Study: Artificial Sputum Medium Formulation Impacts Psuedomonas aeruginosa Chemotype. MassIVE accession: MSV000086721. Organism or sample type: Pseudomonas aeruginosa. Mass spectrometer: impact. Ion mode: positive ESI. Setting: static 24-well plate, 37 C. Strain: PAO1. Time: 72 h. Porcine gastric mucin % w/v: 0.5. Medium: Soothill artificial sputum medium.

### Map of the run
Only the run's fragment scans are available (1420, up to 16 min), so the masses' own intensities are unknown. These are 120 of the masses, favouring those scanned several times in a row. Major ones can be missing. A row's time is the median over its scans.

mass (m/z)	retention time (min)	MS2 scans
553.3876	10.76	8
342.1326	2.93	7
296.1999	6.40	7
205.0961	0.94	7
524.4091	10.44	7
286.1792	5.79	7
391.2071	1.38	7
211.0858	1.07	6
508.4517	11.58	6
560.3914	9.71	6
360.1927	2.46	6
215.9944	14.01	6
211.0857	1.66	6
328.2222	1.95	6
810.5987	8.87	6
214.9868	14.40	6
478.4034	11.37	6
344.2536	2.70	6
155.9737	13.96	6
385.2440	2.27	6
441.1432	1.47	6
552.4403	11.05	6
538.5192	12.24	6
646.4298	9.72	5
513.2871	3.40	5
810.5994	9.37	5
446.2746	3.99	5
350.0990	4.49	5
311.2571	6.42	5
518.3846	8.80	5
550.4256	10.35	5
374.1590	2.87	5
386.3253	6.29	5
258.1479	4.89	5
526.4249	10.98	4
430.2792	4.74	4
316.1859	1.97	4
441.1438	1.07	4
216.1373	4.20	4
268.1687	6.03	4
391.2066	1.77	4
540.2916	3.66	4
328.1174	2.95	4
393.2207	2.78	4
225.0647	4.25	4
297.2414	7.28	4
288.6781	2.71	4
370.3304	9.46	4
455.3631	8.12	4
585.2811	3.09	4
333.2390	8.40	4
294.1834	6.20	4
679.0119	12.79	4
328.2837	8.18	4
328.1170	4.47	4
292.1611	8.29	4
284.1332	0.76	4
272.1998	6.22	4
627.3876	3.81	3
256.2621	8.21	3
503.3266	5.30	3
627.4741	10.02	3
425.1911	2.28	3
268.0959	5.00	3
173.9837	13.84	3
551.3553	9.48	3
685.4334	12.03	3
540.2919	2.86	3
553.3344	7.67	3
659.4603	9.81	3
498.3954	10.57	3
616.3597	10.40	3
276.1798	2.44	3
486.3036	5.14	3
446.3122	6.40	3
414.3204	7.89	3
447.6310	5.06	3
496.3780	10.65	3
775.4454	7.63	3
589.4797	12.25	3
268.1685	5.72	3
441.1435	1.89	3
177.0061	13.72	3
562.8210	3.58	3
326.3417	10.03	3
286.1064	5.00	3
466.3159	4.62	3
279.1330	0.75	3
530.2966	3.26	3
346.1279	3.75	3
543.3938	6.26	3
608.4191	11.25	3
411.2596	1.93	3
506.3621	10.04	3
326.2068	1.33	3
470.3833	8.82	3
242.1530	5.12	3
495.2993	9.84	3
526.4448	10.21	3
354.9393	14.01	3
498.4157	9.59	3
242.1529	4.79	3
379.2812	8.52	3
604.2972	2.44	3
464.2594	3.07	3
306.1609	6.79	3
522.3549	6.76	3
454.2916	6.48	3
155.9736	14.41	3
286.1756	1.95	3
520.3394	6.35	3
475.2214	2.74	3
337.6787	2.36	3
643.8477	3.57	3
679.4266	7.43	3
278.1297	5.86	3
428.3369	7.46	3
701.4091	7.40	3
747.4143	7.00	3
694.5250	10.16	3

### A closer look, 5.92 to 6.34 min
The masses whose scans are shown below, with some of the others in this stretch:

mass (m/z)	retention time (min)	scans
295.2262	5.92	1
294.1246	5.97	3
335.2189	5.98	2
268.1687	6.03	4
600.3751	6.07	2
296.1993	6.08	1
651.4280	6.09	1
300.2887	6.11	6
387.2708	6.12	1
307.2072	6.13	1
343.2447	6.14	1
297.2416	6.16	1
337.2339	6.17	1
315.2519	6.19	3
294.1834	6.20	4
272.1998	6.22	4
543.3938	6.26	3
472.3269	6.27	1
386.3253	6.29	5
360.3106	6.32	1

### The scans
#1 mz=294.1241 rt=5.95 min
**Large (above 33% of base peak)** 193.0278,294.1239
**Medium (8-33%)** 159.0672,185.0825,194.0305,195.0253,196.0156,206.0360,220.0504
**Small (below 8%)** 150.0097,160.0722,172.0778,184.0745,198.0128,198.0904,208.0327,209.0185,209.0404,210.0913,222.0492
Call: Reads as calcium adduct ion (CaC12H27O3Cl+). (p = 0.72)

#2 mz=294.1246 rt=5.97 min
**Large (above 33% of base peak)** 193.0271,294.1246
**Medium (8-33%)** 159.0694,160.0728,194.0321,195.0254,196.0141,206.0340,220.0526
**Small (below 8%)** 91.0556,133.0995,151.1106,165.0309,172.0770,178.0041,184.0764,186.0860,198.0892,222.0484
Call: Reads as calcium adduct ion (CaC12H27O3Cl+). (p = 0.72)

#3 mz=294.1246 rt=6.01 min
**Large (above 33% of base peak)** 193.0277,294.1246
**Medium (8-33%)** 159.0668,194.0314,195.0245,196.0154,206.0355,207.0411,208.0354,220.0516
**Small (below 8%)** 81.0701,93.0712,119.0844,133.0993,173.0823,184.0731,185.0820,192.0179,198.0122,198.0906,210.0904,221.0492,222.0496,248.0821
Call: Reads as calcium adduct ion (CaC12H27O3Cl+). (p = 0.72)

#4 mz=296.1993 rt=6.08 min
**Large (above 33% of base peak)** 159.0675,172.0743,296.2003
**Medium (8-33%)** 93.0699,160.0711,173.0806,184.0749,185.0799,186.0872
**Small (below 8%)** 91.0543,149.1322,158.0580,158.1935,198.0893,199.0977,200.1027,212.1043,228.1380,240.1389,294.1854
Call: Tentative formulas, best first: C20H26NO+, score 0.79. Top candidate: [M+H]+ of C20H25NO. Under C20H26NO+: assigned product ions: 240.1389 C16H18NO+, 228.1380 C15H18NO+, 198.0893 C13H12NO+, 184.0749 C12H10NO+, 172.0743 C11H10NO+, 149.1322 C11H17+, 93.0699 C7H9+, 91.0543 C7H7+.

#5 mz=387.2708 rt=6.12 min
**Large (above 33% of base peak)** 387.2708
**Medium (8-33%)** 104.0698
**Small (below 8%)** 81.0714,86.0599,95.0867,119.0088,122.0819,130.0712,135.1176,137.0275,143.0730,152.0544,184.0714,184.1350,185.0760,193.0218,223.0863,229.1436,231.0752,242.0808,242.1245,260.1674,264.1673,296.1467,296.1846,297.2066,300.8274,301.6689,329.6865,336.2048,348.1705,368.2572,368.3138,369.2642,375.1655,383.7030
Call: Fragments with one fitting formula: 135.1176 C10H15+, 104.0698 C4H10NO2+, 86.0599 C4H8NO+.

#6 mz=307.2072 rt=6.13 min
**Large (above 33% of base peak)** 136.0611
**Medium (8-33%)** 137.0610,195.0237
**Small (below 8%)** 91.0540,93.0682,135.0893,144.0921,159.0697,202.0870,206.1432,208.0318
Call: Best ion formula, uncertain: C19H31OS+. Much of the strong signal is not assigned to this ion.

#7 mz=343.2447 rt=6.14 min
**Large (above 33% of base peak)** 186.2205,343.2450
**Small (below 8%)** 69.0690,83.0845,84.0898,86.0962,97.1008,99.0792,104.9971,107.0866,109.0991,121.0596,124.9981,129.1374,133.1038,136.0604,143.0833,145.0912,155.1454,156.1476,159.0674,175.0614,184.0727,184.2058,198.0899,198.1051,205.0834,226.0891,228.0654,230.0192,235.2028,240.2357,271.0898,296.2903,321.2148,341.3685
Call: Fragments with one fitting formula: 129.1374 C7H17N2+, 97.1008 C7H13+, 86.0962 C5H12N+, 83.0845 C6H11+, 69.0690 C5H9+.

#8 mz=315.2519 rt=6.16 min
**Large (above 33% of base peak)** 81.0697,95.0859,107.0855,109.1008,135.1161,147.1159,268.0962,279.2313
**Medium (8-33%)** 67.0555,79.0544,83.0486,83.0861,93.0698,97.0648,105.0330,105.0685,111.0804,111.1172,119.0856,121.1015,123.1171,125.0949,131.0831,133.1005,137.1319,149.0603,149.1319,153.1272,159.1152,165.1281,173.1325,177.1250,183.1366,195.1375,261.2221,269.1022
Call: Ion C18H35O4+, likely [M+H]+ of C18H34O4; structure open. (p = 0.72).
Peaks:
- 79.0544 C6H7+
- 81.0697 C6H9+
- 83.0486 C5H7O+
- 83.0861 C6H11+
- 93.0698 C7H9+
- 95.0859 C7H11+
- 97.0648 C6H9O+
- 105.0330 C7H5O+
- 105.0685 C8H9+
- 107.0855 C8H11+
- 109.1008 C8H13+
- 111.0804 C7H11O+
- 111.1172 C8H15+
- 119.0856 C9H11+
- 121.1015 C9H13+
- 123.1171 C9H15+
- 125.0949 C8H13O+
- 133.1005 C10H13+
- 135.1161 C10H15+
- 137.1319 C10H17+
- 147.1159 C11H15+
- 149.1319 C11H17+
- 153.1272 C10H17O+
- 159.1152 C12H15+
- 165.1281 C11H17O+
- 173.1325 C13H17+
- 183.1366 C11H19O2+
- 261.2221 C18H29O+ (loss of 3 H2O)
- 279.2313 C18H31O2+ (loss of 2 H2O)

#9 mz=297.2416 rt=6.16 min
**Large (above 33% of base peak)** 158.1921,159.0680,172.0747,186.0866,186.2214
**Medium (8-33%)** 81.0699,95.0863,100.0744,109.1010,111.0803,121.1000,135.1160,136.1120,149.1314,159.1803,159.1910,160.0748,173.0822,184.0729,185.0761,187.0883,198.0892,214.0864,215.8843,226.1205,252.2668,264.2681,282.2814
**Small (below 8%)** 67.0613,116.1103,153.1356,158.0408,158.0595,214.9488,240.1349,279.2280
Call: Best ion formula, uncertain: C18H33O3+. Much of the strong signal is not assigned to this ion.

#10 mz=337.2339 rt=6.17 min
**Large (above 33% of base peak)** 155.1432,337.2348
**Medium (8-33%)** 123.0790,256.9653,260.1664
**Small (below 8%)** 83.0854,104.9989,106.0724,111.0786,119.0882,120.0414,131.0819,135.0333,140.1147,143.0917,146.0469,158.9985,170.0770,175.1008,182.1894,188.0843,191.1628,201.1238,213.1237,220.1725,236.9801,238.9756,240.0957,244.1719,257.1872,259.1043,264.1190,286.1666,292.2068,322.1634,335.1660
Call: Elutes with scan 8, and together they fit one molecule, C18H34O4, as [M+H]+ there and [M+Na]+ here. The ion is then C18H34NaO4+.

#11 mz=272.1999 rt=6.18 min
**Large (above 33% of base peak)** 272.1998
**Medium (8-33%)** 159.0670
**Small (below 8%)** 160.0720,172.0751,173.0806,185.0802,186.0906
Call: [M+H]+ of C18H25NO; probably 2-Nonylquinolin-4(1h)-One, CCCCCCCCCc1cc(=O)c2ccccc2[nH]1 or a near isomer. (p = 0.82). Class: Quinolines and derivatives.
Ranked candidates for C18H25NO [M+H]+:
- 0.32 2-Nonylquinolin-4(1h)-One, CCCCCCCCCc1cc(=O)c2ccccc2[nH]1
- 0.04 3-methyl-2-octyl-1H-quinolin-4-one, CCCCCCCCc1[nH]c2ccccc2c(=O)c1C
- 0.64 something else
Peaks:
- 159.0670 C10H9NO+•
- 172.0751 C11H10NO+
- 186.0906 C12H12NO+ (loss of C6H14)
- 272.1998 C18H26NO+ precursor

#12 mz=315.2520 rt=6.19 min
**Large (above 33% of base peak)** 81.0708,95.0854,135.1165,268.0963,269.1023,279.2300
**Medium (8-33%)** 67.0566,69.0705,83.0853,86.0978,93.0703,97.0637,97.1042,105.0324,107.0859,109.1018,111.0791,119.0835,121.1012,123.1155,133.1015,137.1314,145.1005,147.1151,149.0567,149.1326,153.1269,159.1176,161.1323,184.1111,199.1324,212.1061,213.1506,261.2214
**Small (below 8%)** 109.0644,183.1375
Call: Precursor loses 2 H2O to 279.2300, 3 H2O to 261.2214. Fragments with one fitting formula: 109.1018 C8H13+, 107.0859 C8H11+, 95.0854 C7H11+, 93.0703 C7H9+, 83.0853 C6H11+, 81.0708 C6H9+, 69.0705 C5H9+.

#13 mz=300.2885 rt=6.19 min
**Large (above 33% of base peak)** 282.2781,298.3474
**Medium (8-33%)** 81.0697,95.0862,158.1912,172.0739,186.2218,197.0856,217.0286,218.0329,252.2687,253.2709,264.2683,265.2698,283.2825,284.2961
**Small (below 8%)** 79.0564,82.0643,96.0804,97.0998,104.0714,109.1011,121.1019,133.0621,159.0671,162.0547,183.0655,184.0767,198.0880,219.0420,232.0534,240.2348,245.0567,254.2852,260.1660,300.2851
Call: Composition C18H38NO2+; not identified further. (p = 1.00).
Peaks:
- 81.0697 C6H9+
- 82.0643 C5H8N+
- 95.0862 C7H11+
- 96.0804 C6H10N+
- 97.0998 C7H13+
- 104.0714 C4H10NO2+
- 109.1011 C8H13+
- 121.1019 C9H13+
- 186.2218 C12H28N+
- 252.2687 C17H34N+ (loss of CH4O2)
- 254.2852 C17H36N+ (loss of CH2O2)
- 264.2683 C18H34N+ (loss of 2 H2O)
- 282.2781 C18H36NO+ (loss of H2O)
- 300.2851 C18H38NO2+ precursor

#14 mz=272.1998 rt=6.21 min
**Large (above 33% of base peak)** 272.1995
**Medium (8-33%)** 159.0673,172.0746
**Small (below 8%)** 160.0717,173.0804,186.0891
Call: [M+H]+ of C18H25NO; probably 2-Nonylquinolin-4(1h)-One, CCCCCCCCCc1cc(=O)c2ccccc2[nH]1 or a near isomer. (p = 0.82).
Ranked candidates for C18H25NO [M+H]+:
- 0.32 2-Nonylquinolin-4(1h)-One, CCCCCCCCCc1cc(=O)c2ccccc2[nH]1
- 0.04 3-methyl-2-octyl-1H-quinolin-4-one, CCCCCCCCc1[nH]c2ccccc2c(=O)c1C
- 0.64 something else
Peaks:
- 159.0673 C10H9NO+•
- 172.0746 C11H10NO+
- 272.1995 C18H26NO+ precursor

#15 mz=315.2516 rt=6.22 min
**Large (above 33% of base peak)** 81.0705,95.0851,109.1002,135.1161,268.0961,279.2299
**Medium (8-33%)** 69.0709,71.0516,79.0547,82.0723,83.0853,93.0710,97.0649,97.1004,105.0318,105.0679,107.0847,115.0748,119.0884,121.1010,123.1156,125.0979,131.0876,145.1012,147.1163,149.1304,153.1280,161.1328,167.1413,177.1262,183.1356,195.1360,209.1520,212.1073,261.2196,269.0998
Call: Ion C18H35O4+, likely [M+H]+ of C18H34O4; structure open. (p = 0.70).
Peaks:
- 69.0709 C5H9+
- 79.0547 C6H7+
- 81.0705 C6H9+
- 83.0853 C6H11+
- 95.0851 C7H11+
- 97.0649 C6H9O+
- 97.1004 C7H13+
- 107.0847 C8H11+
- 109.1002 C8H13+
- 115.0748 C6H11O2+
- 121.1010 C9H13+
- 123.1156 C9H15+
- 135.1161 C10H15+
- 145.1012 C11H13+
- 147.1163 C11H15+
- 153.1280 C10H17O+
- 161.1328 C12H17+
- 167.1413 C11H19O+
- 261.2196 C18H29O+ (loss of 3 H2O)
- 279.2299 C18H31O2+ (loss of 2 H2O)

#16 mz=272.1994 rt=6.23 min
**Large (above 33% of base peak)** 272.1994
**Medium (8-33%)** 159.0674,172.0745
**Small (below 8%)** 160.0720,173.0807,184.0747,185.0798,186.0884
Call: [M+H]+ of C18H25NO; probably 2-Nonylquinolin-4(1h)-One, CCCCCCCCCc1cc(=O)c2ccccc2[nH]1 or a near isomer. (p = 0.83).
Ranked candidates for C18H25NO [M+H]+:
- 0.32 2-Nonylquinolin-4(1h)-One, CCCCCCCCCc1cc(=O)c2ccccc2[nH]1
- 0.04 3-methyl-2-octyl-1H-quinolin-4-one, CCCCCCCCc1[nH]c2ccccc2c(=O)c1C
- 0.64 something else
Peaks:
- 159.0674 C10H9NO+•
- 172.0745 C11H10NO+
- 272.1994 C18H26NO+ precursor

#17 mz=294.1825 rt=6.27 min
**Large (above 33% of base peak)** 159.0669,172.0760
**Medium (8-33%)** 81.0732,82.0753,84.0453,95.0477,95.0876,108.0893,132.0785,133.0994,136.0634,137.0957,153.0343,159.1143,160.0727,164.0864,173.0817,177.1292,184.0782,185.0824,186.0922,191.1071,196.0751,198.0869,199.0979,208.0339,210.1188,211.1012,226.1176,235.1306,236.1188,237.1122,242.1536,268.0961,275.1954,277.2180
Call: Appears at about the same time as scan 11, and together they fit one molecule, C18H25NO, as [M+H]+ there and [M+Na]+ here. Tentatively 2-Nonylquinolin-4(1h)-One, CCCCCCCCCc1cc(=O)c2ccccc2[nH]1 or a related isomer (C18H25NO, [M+Na]+).

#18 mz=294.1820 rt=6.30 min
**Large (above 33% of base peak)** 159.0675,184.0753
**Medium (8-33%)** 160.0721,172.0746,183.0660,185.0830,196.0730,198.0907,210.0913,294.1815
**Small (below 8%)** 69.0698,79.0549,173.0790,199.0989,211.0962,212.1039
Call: Comes out with scan 11, and together they fit one molecule, C18H25NO, as [M+H]+ there and [M+Na]+ here. Going by this scan only: Tentative formulas, best first: C20H24NO+, score 0.36.

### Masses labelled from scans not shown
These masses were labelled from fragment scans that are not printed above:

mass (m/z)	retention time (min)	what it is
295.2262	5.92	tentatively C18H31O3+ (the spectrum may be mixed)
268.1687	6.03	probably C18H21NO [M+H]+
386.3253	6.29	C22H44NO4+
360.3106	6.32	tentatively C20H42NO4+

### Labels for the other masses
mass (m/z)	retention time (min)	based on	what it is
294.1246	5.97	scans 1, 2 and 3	probably a calcium adduct ion
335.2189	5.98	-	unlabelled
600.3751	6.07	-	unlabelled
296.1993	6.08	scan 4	unlabelled
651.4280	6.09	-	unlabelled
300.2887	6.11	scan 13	C18H38NO2+
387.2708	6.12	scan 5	unlabelled
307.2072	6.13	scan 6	tentatively C19H31OS+ (the spectrum may be mixed)
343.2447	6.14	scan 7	unlabelled
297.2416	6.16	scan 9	tentatively C18H33O3+ (the spectrum may be mixed)
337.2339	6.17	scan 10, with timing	probably [M+Na]+ of the molecule that gives 315.2519 (C18H34O4)
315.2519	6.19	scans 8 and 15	probably C18H34O4 [M+H]+
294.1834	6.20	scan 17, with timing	probably [M+Na]+ of the molecule that gives 272.1998 (likely 2-Nonylquinolin-4(1h)-One or an isomer)
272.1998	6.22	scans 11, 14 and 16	likely 2-Nonylquinolin-4(1h)-One or an isomer, C18H25NO [M+H]+
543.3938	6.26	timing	probably [2M+H]+ of the molecule that gives 272.1998 (likely 2-Nonylquinolin-4(1h)-One or an isomer)
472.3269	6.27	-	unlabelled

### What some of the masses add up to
- At 6.19 min, 2 masses probably come from one molecule, C18H34O4: 315.2519 [M+H]+ and 337.2339 [M+Na]+.
- At 6.22 min, 3 masses probably come from one molecule, likely 2-Nonylquinolin-4(1h)-One or an isomer (C18H25NO): 272.1998 [M+H]+, 294.1834 [M+Na]+ and 543.3938 [2M+H]+.